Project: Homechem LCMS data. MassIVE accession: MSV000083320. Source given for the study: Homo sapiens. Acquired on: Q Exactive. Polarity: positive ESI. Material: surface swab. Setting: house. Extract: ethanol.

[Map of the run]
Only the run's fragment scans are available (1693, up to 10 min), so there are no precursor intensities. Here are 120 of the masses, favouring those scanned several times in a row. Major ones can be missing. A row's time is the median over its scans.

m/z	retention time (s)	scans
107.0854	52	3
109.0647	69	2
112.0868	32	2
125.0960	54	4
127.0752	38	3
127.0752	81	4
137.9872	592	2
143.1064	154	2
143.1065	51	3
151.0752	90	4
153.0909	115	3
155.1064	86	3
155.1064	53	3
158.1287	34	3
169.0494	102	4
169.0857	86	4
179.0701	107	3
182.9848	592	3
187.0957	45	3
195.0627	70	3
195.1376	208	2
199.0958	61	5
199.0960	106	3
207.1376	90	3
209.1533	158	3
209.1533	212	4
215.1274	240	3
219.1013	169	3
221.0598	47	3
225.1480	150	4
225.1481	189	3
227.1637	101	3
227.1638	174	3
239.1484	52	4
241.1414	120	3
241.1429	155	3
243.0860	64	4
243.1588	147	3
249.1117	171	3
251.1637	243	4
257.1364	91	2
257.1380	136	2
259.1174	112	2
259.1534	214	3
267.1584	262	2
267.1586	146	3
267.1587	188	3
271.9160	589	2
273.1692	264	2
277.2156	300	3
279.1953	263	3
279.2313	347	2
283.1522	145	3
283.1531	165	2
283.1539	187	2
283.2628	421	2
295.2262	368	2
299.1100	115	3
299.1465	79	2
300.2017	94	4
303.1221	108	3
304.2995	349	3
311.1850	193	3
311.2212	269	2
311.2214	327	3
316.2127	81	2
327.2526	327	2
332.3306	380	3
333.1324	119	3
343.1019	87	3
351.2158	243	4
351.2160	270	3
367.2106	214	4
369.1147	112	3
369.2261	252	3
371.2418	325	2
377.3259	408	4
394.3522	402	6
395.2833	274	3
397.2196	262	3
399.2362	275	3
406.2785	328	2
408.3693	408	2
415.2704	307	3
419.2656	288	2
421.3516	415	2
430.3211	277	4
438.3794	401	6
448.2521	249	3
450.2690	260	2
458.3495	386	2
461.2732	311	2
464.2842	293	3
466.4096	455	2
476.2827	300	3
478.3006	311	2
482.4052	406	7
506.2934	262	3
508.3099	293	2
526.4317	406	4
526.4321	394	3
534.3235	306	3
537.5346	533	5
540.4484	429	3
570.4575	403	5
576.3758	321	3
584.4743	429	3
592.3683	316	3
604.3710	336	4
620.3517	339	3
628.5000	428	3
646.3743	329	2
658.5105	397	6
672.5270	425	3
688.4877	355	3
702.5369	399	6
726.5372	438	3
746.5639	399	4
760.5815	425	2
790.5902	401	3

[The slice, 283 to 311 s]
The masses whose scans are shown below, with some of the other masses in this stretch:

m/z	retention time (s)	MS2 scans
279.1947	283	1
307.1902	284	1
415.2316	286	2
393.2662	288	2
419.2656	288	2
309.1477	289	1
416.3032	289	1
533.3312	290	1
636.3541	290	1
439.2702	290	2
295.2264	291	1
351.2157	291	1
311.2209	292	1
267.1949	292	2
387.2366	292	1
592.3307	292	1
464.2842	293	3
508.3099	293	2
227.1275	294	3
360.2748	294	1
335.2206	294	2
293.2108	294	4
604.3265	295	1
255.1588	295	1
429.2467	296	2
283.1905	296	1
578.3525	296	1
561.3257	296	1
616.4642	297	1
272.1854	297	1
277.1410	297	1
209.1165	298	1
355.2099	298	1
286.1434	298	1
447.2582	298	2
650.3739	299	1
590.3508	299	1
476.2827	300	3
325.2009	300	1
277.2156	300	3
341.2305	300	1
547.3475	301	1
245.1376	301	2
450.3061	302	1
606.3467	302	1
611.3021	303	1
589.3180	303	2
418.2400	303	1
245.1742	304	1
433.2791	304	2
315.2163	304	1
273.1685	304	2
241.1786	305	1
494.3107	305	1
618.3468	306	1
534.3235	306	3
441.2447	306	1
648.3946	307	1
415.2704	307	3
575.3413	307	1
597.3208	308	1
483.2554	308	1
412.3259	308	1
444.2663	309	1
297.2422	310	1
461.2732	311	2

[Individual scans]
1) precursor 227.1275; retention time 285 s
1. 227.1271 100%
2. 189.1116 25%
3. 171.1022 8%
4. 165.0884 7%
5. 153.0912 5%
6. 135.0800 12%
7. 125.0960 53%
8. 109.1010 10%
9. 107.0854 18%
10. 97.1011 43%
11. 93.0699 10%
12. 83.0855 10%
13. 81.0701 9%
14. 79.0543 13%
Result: The ion is C12H19O4+. (p = 1.00).
Peaks: m/z 79.0543 C6H7+ | m/z 81.0701 C6H9+ | m/z 83.0855 C6H11+ | m/z 93.0699 C7H9+ | m/z 97.1011 C7H13+ | m/z 107.0854 C8H11+ | m/z 109.1010 C8H13+ | m/z 153.0912 C9H13O2+ (loss of C3H6O2) | m/z 171.1022 C9H15O3+ (loss of C3H4O) | m/z 189.1116 C9H17O4+ (loss of C3H2) | m/z 227.1271 C12H19O4+ (precursor)

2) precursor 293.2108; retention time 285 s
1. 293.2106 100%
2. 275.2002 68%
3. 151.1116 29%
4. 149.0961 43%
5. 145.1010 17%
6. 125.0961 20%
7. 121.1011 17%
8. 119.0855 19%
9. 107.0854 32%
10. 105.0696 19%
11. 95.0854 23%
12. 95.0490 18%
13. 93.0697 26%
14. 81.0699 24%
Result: The ion is C18H29O3+. (p = 1.00). Class: Fatty Acyls.
Peaks: m/z 81.0699 C6H9+ | m/z 93.0697 C7H9+ | m/z 95.0490 C6H7O+ | m/z 95.0854 C7H11+ | m/z 105.0696 C8H9+ | m/z 107.0854 C8H11+ | m/z 119.0855 C9H11+ | m/z 121.1011 C9H13+ | m/z 145.1010 C11H13+ | m/z 149.0961 C10H13O+ | m/z 151.1116 C10H15O+ | m/z 275.2002 C18H27O2+ (loss of H2O) | m/z 293.2106 C18H29O3+ (precursor)

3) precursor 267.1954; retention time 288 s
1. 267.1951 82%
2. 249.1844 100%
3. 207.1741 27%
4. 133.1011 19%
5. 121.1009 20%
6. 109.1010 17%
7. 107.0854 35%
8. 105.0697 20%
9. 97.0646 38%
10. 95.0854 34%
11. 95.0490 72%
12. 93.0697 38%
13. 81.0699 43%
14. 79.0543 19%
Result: The ion is C16H27O3+. (p = 1.00).
Peaks: m/z 79.0543 C6H7+ | m/z 81.0699 C6H9+ | m/z 93.0697 C7H9+ | m/z 95.0490 C6H7O+ | m/z 95.0854 C7H11+ | m/z 97.0646 C6H9O+ | m/z 105.0697 C8H9+ | m/z 107.0854 C8H11+ | m/z 109.1010 C8H13+ | m/z 121.1009 C9H13+ | m/z 133.1011 C10H13+ | m/z 207.1741 C14H23O+ (loss of C2H4O2) | m/z 249.1844 C16H25O2+ (loss of H2O) | m/z 267.1951 C16H27O3+ (precursor)

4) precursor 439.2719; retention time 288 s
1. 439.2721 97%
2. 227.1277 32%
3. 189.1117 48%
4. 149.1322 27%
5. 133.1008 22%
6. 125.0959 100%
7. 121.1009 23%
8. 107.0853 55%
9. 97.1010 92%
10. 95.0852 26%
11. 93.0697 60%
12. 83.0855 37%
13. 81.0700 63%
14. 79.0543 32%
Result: Best formula C21H42O7S as [M+H]+; not identified further.
Peaks: m/z 79.0543 C6H7+ | m/z 81.0700 C6H9+ | m/z 83.0855 C6H11+ | m/z 93.0697 C7H9+ | m/z 95.0852 C7H11+ | m/z 97.1010 C7H13+ | m/z 107.0853 C8H11+ | m/z 121.1009 C9H13+ | m/z 133.1008 C10H13+ | m/z 149.1322 C11H17+ | m/z 189.1117 C9H17O4+ | m/z 227.1277 C12H19O4+ | m/z 439.2721 C21H43O7S+ (precursor)

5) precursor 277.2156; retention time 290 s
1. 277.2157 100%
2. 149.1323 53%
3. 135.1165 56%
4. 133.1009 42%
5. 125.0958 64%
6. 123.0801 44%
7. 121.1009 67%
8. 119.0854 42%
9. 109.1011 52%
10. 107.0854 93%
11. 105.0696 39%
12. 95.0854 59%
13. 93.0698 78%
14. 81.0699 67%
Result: The ion is C18H29O2+. (p = 1.00).
Peaks: m/z 81.0699 C6H9+ | m/z 93.0698 C7H9+ | m/z 95.0854 C7H11+ | m/z 105.0696 C8H9+ | m/z 107.0854 C8H11+ | m/z 109.1011 C8H13+ | m/z 119.0854 C9H11+ | m/z 121.1009 C9H13+ | m/z 123.0801 C8H11O+ | m/z 133.1009 C10H13+ | m/z 135.1165 C10H15+ | m/z 149.1323 C11H17+ | m/z 277.2157 C18H29O2+ (precursor)

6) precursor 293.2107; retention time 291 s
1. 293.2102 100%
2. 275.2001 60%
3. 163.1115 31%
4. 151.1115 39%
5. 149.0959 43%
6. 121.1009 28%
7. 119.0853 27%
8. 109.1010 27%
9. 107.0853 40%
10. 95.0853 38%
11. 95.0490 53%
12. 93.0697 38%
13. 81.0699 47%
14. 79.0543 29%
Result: The ion is C18H29O3+. (p = 1.00).
Peaks: m/z 79.0543 C6H7+ | m/z 81.0699 C6H9+ | m/z 93.0697 C7H9+ | m/z 95.0490 C6H7O+ | m/z 95.0853 C7H11+ | m/z 107.0853 C8H11+ | m/z 109.1010 C8H13+ | m/z 119.0853 C9H11+ | m/z 121.1009 C9H13+ | m/z 149.0959 C10H13O+ | m/z 151.1115 C10H15O+ | m/z 163.1115 C11H15O+ | m/z 275.2001 C18H27O2+ (loss of H2O) | m/z 293.2102 C18H29O3+ (precursor)

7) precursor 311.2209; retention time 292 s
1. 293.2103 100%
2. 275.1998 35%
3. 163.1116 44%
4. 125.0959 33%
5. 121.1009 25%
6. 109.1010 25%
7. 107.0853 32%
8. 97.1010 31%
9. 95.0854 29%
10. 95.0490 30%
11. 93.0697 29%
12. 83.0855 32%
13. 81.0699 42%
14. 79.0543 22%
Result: The ion is C18H31O4+. (p = 1.00).
Peaks: m/z 79.0543 C6H7+ | m/z 81.0699 C6H9+ | m/z 83.0855 C6H11+ | m/z 93.0697 C7H9+ | m/z 95.0490 C6H7O+ | m/z 95.0854 C7H11+ | m/z 97.1010 C7H13+ | m/z 107.0853 C8H11+ | m/z 109.1010 C8H13+ | m/z 121.1009 C9H13+ | m/z 163.1116 C11H15O+ | m/z 275.1998 C18H27O2+ (loss of 2 H2O) | m/z 293.2103 C18H29O3+ (loss of H2O)

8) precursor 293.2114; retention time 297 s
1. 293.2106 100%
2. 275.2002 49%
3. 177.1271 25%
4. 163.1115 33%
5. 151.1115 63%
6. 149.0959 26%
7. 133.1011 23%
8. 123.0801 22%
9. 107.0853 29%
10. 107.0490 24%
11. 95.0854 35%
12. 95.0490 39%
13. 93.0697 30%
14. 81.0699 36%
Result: The ion is C18H29O3+. (p = 1.00).
Peaks: m/z 81.0699 C6H9+ | m/z 93.0697 C7H9+ | m/z 95.0490 C6H7O+ | m/z 95.0854 C7H11+ | m/z 107.0490 C7H7O+ | m/z 107.0853 C8H11+ | m/z 123.0801 C8H11O+ | m/z 133.1011 C10H13+ | m/z 149.0959 C10H13O+ | m/z 151.1115 C10H15O+ | m/z 163.1115 C11H15O+ | m/z 177.1271 C12H17O+ | m/z 275.2002 C18H27O2+ (loss of H2O) | m/z 293.2106 C18H29O3+ (precursor)

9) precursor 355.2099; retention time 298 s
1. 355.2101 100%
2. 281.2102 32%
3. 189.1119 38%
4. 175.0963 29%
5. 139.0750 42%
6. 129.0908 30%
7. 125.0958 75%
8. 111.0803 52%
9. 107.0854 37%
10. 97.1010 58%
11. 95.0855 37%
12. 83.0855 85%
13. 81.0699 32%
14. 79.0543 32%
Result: Best ion formula, uncertain: C19H31O6+. (p = 0.88).
Peaks: m/z 79.0543 C6H7+ | m/z 81.0699 C6H9+ | m/z 83.0855 C6H11+ | m/z 95.0855 C7H11+ | m/z 97.1010 C7H13+ | m/z 107.0854 C8H11+ | m/z 111.0803 C7H11O+ | m/z 129.0908 C7H13O2+ | m/z 139.0750 C8H11O2+ | m/z 175.0963 C8H15O4+ | m/z 189.1119 C9H17O4+ | m/z 281.2102 C17H29O3+ (loss of C2H2O3) | m/z 355.2101 C19H31O6+ (precursor)

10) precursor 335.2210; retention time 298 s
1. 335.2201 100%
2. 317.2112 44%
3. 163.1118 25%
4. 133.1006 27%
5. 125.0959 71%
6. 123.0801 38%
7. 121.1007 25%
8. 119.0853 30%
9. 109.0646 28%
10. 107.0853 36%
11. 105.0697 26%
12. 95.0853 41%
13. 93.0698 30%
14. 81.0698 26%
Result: The ion is C20H31O4+. (p = 1.00).
Peaks: m/z 81.0698 C6H9+ | m/z 93.0698 C7H9+ | m/z 95.0853 C7H11+ | m/z 105.0697 C8H9+ | m/z 107.0853 C8H11+ | m/z 109.0646 C7H9O+ | m/z 119.0853 C9H11+ | m/z 121.1007 C9H13+ | m/z 123.0801 C8H11O+ | m/z 133.1006 C10H13+ | m/z 163.1118 C11H15O+ | m/z 317.2112 C20H29O3+ (loss of H2O) | m/z 335.2201 C20H31O4+ (precursor)

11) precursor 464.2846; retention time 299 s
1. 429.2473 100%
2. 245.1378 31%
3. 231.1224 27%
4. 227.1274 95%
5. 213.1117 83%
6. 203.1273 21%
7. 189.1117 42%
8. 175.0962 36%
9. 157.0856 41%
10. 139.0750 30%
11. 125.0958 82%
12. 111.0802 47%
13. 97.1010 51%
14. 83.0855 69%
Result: C22H42NO9+; most likely C22H38O9 as [M+NH4]+. No structure assigned. (p = 1.00). Class: Glycerolipids.
Peaks: m/z 83.0855 C6H11+ | m/z 97.1010 C7H13+ | m/z 111.0802 C7H11O+ | m/z 139.0750 C8H11O2+ | m/z 157.0856 C8H13O3+ | m/z 175.0962 C8H15O4+ | m/z 189.1117 C9H17O4+ | m/z 203.1273 C10H19O4+ | m/z 213.1117 C11H17O4+ | m/z 227.1274 C12H19O4+ | m/z 231.1224 C11H19O5+ | m/z 245.1378 C12H21O5+ | m/z 429.2473 C22H37O8+ (loss of H2O + NH3)

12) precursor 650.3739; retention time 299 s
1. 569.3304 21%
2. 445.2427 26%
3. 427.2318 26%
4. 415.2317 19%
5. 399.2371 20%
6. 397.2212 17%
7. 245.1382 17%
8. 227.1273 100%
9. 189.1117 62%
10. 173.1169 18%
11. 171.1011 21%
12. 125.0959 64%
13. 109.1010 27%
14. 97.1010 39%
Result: Best ion formula, uncertain: C31H56NO13+.
Peaks: m/z 97.1010 C7H13+ | m/z 109.1010 C8H13+ | m/z 171.1011 C9H15O3+ | m/z 173.1169 C9H17O3+ | m/z 189.1117 C9H17O4+ | m/z 227.1273 C12H19O4+ | m/z 245.1382 C12H21O5+ | m/z 397.2212 C21H33O7+ | m/z 399.2371 C21H35O7+ | m/z 415.2317 C21H35O8+ | m/z 427.2318 C22H35O8+ | m/z 445.2427 C22H37O9+ | m/z 569.3304 C30H49O10+

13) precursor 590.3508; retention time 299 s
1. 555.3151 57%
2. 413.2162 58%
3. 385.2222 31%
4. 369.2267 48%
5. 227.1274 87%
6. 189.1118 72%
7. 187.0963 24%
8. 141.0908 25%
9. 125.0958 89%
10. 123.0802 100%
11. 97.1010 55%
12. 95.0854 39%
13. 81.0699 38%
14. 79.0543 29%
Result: Best ion formula, uncertain: C29H52NO11+. (p = 0.67).
Peaks: m/z 79.0543 C6H7+ | m/z 81.0699 C6H9+ | m/z 95.0854 C7H11+ | m/z 97.1010 C7H13+ | m/z 123.0802 C8H11O+ | m/z 141.0908 C8H13O2+ | m/z 187.0963 C9H15O4+ | m/z 189.1118 C9H17O4+ | m/z 227.1274 C12H19O4+ | m/z 369.2267 C20H33O6+ | m/z 385.2222 C20H33O7+ | m/z 413.2162 C21H33O8+ | m/z 555.3151 C29H47O10+ (loss of H2O + NH3)

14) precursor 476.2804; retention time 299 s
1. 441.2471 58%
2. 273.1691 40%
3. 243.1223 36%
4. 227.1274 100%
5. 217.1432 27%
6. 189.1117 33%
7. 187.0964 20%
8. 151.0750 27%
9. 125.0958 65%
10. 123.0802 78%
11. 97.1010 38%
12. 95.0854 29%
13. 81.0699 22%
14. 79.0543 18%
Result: By mass alone: 123.0802 C8H11O+, 97.1010 C7H13+, 95.0854 C7H11+, 81.0699 C6H9+, 79.0543 C6H7+.

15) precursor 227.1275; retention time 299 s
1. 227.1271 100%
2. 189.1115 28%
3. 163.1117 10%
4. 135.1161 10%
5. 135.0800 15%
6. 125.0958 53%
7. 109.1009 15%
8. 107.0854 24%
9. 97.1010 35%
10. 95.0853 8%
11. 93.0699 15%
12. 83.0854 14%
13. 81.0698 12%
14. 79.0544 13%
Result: The ion is C12H19O4+. May be an in-source fragment. (p = 1.00).
Peaks: m/z 79.0544 C6H7+ | m/z 81.0698 C6H9+ | m/z 83.0854 C6H11+ | m/z 93.0699 C7H9+ | m/z 95.0853 C7H11+ | m/z 97.1010 C7H13+ | m/z 107.0854 C8H11+ | m/z 109.1009 C8H13+ | m/z 135.1161 C10H15+ (loss of C2H4O4) | m/z 163.1117 C11H15O+ (loss of CH2O2 + H2O) | m/z 189.1115 C9H17O4+ (loss of C3H2) | m/z 227.1271 C12H19O4+ (precursor)

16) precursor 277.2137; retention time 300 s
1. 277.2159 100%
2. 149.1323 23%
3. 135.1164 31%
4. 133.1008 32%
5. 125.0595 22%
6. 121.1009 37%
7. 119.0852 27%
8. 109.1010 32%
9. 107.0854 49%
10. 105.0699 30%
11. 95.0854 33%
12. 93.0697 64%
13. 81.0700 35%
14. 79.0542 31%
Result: By mass alone: 109.1010 C8H13+, 95.0854 C7H11+, 81.0700 C6H9+.

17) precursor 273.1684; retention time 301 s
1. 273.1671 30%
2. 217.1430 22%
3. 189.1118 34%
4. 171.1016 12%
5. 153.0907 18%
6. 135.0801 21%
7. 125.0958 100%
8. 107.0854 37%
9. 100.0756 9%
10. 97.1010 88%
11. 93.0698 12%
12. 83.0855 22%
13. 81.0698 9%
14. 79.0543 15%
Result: C14H25O5+; most likely C14H24O5 as [M+H]+. No structure assigned. (p = 0.84).
Peaks: m/z 79.0543 C6H7+ | m/z 81.0698 C6H9+ | m/z 83.0855 C6H11+ | m/z 93.0698 C7H9+ | m/z 97.1010 C7H13+ | m/z 107.0854 C8H11+ | m/z 153.0907 C9H13O2+ | m/z 171.1016 C9H15O3+ | m/z 189.1118 C9H17O4+ (loss of C5H8O) | m/z 217.1430 C11H21O4+ (loss of C3H4O) | m/z 273.1671 C14H25O5+ (precursor)

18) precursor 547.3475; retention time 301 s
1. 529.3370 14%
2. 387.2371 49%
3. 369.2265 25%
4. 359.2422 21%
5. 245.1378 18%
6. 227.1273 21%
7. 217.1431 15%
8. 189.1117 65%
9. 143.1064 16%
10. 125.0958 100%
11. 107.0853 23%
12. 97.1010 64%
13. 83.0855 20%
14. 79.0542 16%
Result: C28H51O10+; most likely C28H50O10 as [M+H]+. No structure assigned. (p = 0.84).
Peaks: m/z 79.0542 C6H7+ | m/z 83.0855 C6H11+ | m/z 97.1010 C7H13+ | m/z 107.0853 C8H11+ | m/z 143.1064 C8H15O2+ | m/z 189.1117 C9H17O4+ | m/z 217.1431 C11H21O4+ | m/z 227.1273 C12H19O4+ | m/z 245.1378 C12H21O5+ | m/z 359.2422 C19H35O6+ | m/z 369.2265 C20H33O6+ | m/z 387.2371 C20H35O7+ | m/z 529.3370 C28H49O9+ (loss of H2O)

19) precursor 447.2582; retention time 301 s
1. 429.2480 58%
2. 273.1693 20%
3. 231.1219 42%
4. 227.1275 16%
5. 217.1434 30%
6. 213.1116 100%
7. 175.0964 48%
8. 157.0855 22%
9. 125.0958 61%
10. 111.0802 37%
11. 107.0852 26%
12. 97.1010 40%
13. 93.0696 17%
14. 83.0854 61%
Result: C22H39O9+; most likely C22H38O9 as [M+H]+. No structure assigned. (p = 0.99).
Peaks: m/z 83.0854 C6H11+ | m/z 93.0696 C7H9+ | m/z 97.1010 C7H13+ | m/z 107.0852 C8H11+ | m/z 111.0802 C7H11O+ | m/z 157.0855 C8H13O3+ | m/z 175.0964 C8H15O4+ | m/z 213.1116 C11H17O4+ | m/z 217.1434 C11H21O4+ | m/z 227.1275 C12H19O4+ | m/z 231.1219 C11H19O5+ | m/z 273.1693 C14H25O5+ | m/z 429.2480 C22H37O8+ (loss of H2O)

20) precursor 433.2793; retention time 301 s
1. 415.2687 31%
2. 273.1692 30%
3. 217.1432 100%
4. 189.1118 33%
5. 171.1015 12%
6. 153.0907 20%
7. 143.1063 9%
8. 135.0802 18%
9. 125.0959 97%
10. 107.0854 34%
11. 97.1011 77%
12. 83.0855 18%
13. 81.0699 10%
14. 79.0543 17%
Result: Best ion formula, uncertain: C22H41O8+. (p = 0.88).
Peaks: m/z 79.0543 C6H7+ | m/z 81.0699 C6H9+ | m/z 83.0855 C6H11+ | m/z 97.1011 C7H13+ | m/z 107.0854 C8H11+ | m/z 143.1063 C8H15O2+ | m/z 153.0907 C9H13O2+ | m/z 171.1015 C9H15O3+ | m/z 189.1118 C9H17O4+ | m/z 217.1432 C11H21O4+ | m/z 273.1692 C14H25O5+ | m/z 415.2687 C22H39O7+ (loss of H2O)

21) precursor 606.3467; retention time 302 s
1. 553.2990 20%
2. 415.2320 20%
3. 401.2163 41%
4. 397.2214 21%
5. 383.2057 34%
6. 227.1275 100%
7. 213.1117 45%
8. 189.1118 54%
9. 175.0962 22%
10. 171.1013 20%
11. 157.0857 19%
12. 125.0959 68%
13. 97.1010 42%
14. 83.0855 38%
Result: Best ion formula, uncertain: C29H52NO12+.
Peaks: m/z 83.0855 C6H11+ | m/z 97.1010 C7H13+ | m/z 157.0857 C8H13O3+ | m/z 171.1013 C9H15O3+ | m/z 175.0962 C8H15O4+ | m/z 189.1118 C9H17O4+ | m/z 213.1117 C11H17O4+ | m/z 227.1275 C12H19O4+ | m/z 383.2057 C20H31O7+ | m/z 397.2214 C21H33O7+ | m/z 401.2163 C20H33O8+ | m/z 415.2320 C21H35O8+ | m/z 553.2990 C29H45O10+ (loss of 2 H2O + NH3)

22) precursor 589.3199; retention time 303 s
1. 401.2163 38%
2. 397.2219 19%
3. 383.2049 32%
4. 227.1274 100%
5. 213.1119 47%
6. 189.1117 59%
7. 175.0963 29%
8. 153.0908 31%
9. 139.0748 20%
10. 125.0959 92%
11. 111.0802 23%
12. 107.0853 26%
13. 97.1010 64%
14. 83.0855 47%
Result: Best ion formula, uncertain: C29H49O12+.
Peaks: m/z 83.0855 C6H11+ | m/z 97.1010 C7H13+ | m/z 107.0853 C8H11+ | m/z 111.0802 C7H11O+ | m/z 139.0748 C8H11O2+ | m/z 153.0908 C9H13O2+ | m/z 175.0963 C8H15O4+ | m/z 189.1117 C9H17O4+ | m/z 213.1119 C11H17O4+ | m/z 227.1274 C12H19O4+ | m/z 383.2049 C20H31O7+ | m/z 397.2219 C21H33O7+ | m/z 401.2163 C20H33O8+

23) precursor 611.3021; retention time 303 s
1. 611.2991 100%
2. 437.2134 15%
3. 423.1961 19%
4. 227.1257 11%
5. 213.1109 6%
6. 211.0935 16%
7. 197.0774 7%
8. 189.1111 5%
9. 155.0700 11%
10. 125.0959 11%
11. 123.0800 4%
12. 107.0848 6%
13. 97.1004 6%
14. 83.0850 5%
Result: Best ion formula, uncertain: C29H48NaO12+. (p = 0.88).
Peaks: m/z 83.0850 C6H11+ | m/z 97.1004 C7H13+ | m/z 107.0848 C8H11+ | m/z 123.0800 C8H11O+ | m/z 155.0700 C8H11O3+ | m/z 189.1111 C9H17O4+ | m/z 197.0774 C8H14NaO4+ | m/z 211.0935 C9H16NaO4+ | m/z 213.1109 C11H17O4+ | m/z 227.1257 C10H20NaO4+ | m/z 437.2134 C21H34NaO8+ | m/z 611.2991 C29H48NaO12+ (precursor)

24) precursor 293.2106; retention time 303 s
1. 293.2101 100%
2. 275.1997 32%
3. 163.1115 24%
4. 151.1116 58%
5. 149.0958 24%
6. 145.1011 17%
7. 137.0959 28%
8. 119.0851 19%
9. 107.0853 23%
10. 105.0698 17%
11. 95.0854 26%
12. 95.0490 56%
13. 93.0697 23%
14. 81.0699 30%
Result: The ion is C18H29O3+. (p = 1.00).
Peaks: m/z 81.0699 C6H9+ | m/z 93.0697 C7H9+ | m/z 95.0490 C6H7O+ | m/z 95.0854 C7H11+ | m/z 105.0698 C8H9+ | m/z 107.0853 C8H11+ | m/z 119.0851 C9H11+ | m/z 137.0959 C9H13O+ | m/z 145.1011 C11H13+ | m/z 149.0958 C10H13O+ | m/z 151.1116 C10H15O+ | m/z 163.1115 C11H15O+ | m/z 275.1997 C18H27O2+ (loss of H2O) | m/z 293.2101 C18H29O3+ (precursor)

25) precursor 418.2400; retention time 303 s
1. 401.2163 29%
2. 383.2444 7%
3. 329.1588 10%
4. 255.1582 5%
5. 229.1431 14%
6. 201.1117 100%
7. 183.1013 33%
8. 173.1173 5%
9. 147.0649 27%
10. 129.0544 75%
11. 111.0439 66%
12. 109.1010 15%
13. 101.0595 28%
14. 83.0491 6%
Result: By mass alone: 173.1173 C9H17O3+, 147.0649 C6H11O4+, 129.0544 C6H9O3+, 111.0439 C6H7O2+, 109.1010 C8H13+, 101.0595 C5H9O2+, 83.0491 C5H7O+. Tentative formulas, best first: C18H37NNaO8+, score 0.37.

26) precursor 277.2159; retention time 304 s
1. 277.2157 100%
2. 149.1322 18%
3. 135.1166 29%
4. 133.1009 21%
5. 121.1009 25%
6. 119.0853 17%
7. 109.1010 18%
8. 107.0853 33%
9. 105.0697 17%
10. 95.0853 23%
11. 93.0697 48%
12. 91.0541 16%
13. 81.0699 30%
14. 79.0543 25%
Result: The ion is C18H29O2+. (p = 1.00).
Peaks: m/z 79.0543 C6H7+ | m/z 81.0699 C6H9+ | m/z 91.0541 C7H7+ | m/z 93.0697 C7H9+ | m/z 95.0853 C7H11+ | m/z 105.0697 C8H9+ | m/z 107.0853 C8H11+ | m/z 109.1010 C8H13+ | m/z 119.0853 C9H11+ | m/z 121.1009 C9H13+ | m/z 133.1009 C10H13+ | m/z 135.1166 C10H15+ | m/z 149.1322 C11H17+ | m/z 277.2157 C18H29O2+ (precursor)

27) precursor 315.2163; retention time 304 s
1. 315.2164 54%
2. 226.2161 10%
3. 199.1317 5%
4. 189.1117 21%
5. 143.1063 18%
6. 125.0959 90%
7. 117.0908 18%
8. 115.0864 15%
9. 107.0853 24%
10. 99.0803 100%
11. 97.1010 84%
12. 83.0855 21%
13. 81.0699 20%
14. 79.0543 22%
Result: Best ion formula, uncertain: C17H31O5+. (p = 0.62).
Peaks: m/z 79.0543 C6H7+ | m/z 81.0699 C6H9+ | m/z 83.0855 C6H11+ | m/z 97.1010 C7H13+ | m/z 99.0803 C6H11O+ | m/z 107.0853 C8H11+ | m/z 117.0908 C6H13O2+ | m/z 143.1063 C8H15O2+ | m/z 189.1117 C9H17O4+ | m/z 199.1317 C11H19O3+ | m/z 315.2164 C17H31O5+ (precursor)

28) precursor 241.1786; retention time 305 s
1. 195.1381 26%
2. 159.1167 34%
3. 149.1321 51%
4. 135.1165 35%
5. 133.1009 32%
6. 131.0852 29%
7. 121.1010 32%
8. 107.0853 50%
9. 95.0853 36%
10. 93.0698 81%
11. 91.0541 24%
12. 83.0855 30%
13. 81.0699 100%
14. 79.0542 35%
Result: A weak lead: FA 12:2;O ethyl ester, C14H24O3, [M+H]+. (p = 0.58).
Peaks: m/z 79.0542 C6H7+ | m/z 81.0699 C6H9+ | m/z 83.0855 C6H11+ | m/z 91.0541 C7H7+ | m/z 93.0698 C7H9+ | m/z 95.0853 C7H11+ | m/z 107.0853 C8H11+ | m/z 121.1010 C9H13+ | m/z 131.0852 C10H11+ | m/z 135.1165 C10H15+ | m/z 149.1321 C11H17+ (loss of C3H8O3) | m/z 159.1167 C12H15+ | m/z 195.1381 C12H19O2+ (loss of C2H6O)

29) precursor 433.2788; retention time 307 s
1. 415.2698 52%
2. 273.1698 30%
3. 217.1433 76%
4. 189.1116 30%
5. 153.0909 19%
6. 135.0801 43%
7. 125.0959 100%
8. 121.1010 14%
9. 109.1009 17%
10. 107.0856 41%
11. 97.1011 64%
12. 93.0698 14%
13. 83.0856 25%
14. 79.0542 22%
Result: Best ion formula, uncertain: C22H41O8+. (p = 0.88).
Peaks: m/z 79.0542 C6H7+ | m/z 83.0856 C6H11+ | m/z 93.0698 C7H9+ | m/z 97.1011 C7H13+ | m/z 107.0856 C8H11+ | m/z 109.1009 C8H13+ | m/z 121.1010 C9H13+ | m/z 153.0909 C9H13O2+ | m/z 189.1116 C9H17O4+ | m/z 217.1433 C11H21O4+ | m/z 273.1698 C14H25O5+ | m/z 415.2698 C22H39O7+ (loss of H2O)

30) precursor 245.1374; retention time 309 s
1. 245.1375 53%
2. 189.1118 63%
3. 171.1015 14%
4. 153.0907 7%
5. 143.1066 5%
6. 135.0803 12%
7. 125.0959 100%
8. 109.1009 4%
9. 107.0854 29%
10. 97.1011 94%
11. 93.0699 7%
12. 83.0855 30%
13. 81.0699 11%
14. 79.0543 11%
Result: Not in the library, but it fragments like Diethyl 2-methyl-3-oxosuccinate (CCOC(=O)C(=O)C(C)C(=O)OCC) offset by +42.0470 = +C3H6. Ion C12H21O5+, neutral C12H20O5. The link is tentative.
Peaks: m/z 79.0543 C6H7+ | m/z 81.0699 C6H9+ | m/z 83.0855 C6H11+ | m/z 93.0699 C7H9+ | m/z 97.1011 C7H13+ | m/z 107.0854 C8H11+ | m/z 109.1009 C8H13+ | m/z 153.0907 C9H13O2+ (loss of C3H8O3) | m/z 171.1015 C9H15O3+ (loss of C3H6O2) | m/z 189.1118 C9H17O4+ (loss of C3H4O) | m/z 245.1375 C12H21O5+ (precursor)

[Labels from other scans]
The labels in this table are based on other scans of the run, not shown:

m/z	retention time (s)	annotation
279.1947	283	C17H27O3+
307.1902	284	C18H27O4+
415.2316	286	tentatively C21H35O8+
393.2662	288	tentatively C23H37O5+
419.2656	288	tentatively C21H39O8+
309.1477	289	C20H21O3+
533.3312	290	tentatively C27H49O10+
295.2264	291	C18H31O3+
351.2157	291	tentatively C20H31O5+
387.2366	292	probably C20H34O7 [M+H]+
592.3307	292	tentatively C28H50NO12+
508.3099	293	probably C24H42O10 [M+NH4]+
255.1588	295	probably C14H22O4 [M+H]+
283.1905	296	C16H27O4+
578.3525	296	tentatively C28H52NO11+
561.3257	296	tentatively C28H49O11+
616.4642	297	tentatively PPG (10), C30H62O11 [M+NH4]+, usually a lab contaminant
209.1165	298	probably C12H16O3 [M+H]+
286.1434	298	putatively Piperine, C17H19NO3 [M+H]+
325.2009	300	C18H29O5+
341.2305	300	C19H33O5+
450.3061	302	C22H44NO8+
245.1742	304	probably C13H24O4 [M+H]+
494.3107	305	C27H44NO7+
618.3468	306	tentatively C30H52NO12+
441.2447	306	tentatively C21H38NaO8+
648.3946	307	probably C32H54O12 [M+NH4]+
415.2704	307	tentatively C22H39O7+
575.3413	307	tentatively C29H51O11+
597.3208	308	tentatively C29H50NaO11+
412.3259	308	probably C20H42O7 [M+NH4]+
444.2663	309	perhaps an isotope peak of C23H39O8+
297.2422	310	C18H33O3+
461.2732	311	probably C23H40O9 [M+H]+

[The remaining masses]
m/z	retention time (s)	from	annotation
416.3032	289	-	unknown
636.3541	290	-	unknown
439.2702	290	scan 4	probably C21H42O7S [M+H]+
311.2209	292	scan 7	C18H31O4+
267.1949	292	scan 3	C16H27O3+
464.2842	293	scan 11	probably C22H38O9 [M+NH4]+
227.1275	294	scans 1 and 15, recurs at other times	C12H19O4+ (perhaps background, or a peak's tail)
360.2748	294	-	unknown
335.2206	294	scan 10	C20H31O4+
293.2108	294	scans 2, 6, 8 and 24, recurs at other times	C18H29O3+ (perhaps background, or a peak's tail)
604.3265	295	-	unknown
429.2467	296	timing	probably [M+H-H2O]+ of the molecule that gives 447.2582 (C22H38O9)
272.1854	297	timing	probably [M+NH4]+ of the molecule that gives 255.1588 (C14H22O4)
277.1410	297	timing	probably [M+Na]+ of the molecule that gives 255.1588 (C14H22O4)
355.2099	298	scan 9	tentatively C19H31O6+
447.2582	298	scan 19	probably C22H38O9 [M+H]+
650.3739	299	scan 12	tentatively C31H56NO13+
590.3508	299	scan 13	tentatively C29H52NO11+
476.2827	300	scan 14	unknown
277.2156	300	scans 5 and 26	C18H29O2+
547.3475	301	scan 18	probably C28H50O10 [M+H]+
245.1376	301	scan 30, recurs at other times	C12H21O5+ (perhaps background, or a peak's tail)
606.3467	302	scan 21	tentatively C29H52NO12+
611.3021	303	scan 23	tentatively C29H48NaO12+
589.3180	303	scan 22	tentatively C29H49O12+
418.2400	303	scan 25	unknown
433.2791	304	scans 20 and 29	tentatively C22H41O8+
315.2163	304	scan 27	tentatively C17H31O5+
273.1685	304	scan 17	probably C14H24O5 [M+H]+
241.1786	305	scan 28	tentatively FA 12:2;O ethyl ester, C14H24O3 [M+H]+
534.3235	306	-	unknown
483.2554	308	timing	probably [M+Na]+ of the molecule that gives 461.2732 (C23H40O9)

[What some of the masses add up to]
- At 295 s, 3 masses probably come from one molecule, C14H22O4: 255.1588 [M+H]+, 277.1410 [M+Na]+ and 272.1854 [M+NH4]+.
- At 298 s, 2 masses probably come from one molecule, C22H38O9: 447.2582 [M+H]+ and 429.2467 [M+H-H2O]+.
- At 311 s, 2 masses probably come from one molecule, C23H40O9: 461.2732 [M+H]+ and 483.2554 [M+Na]+.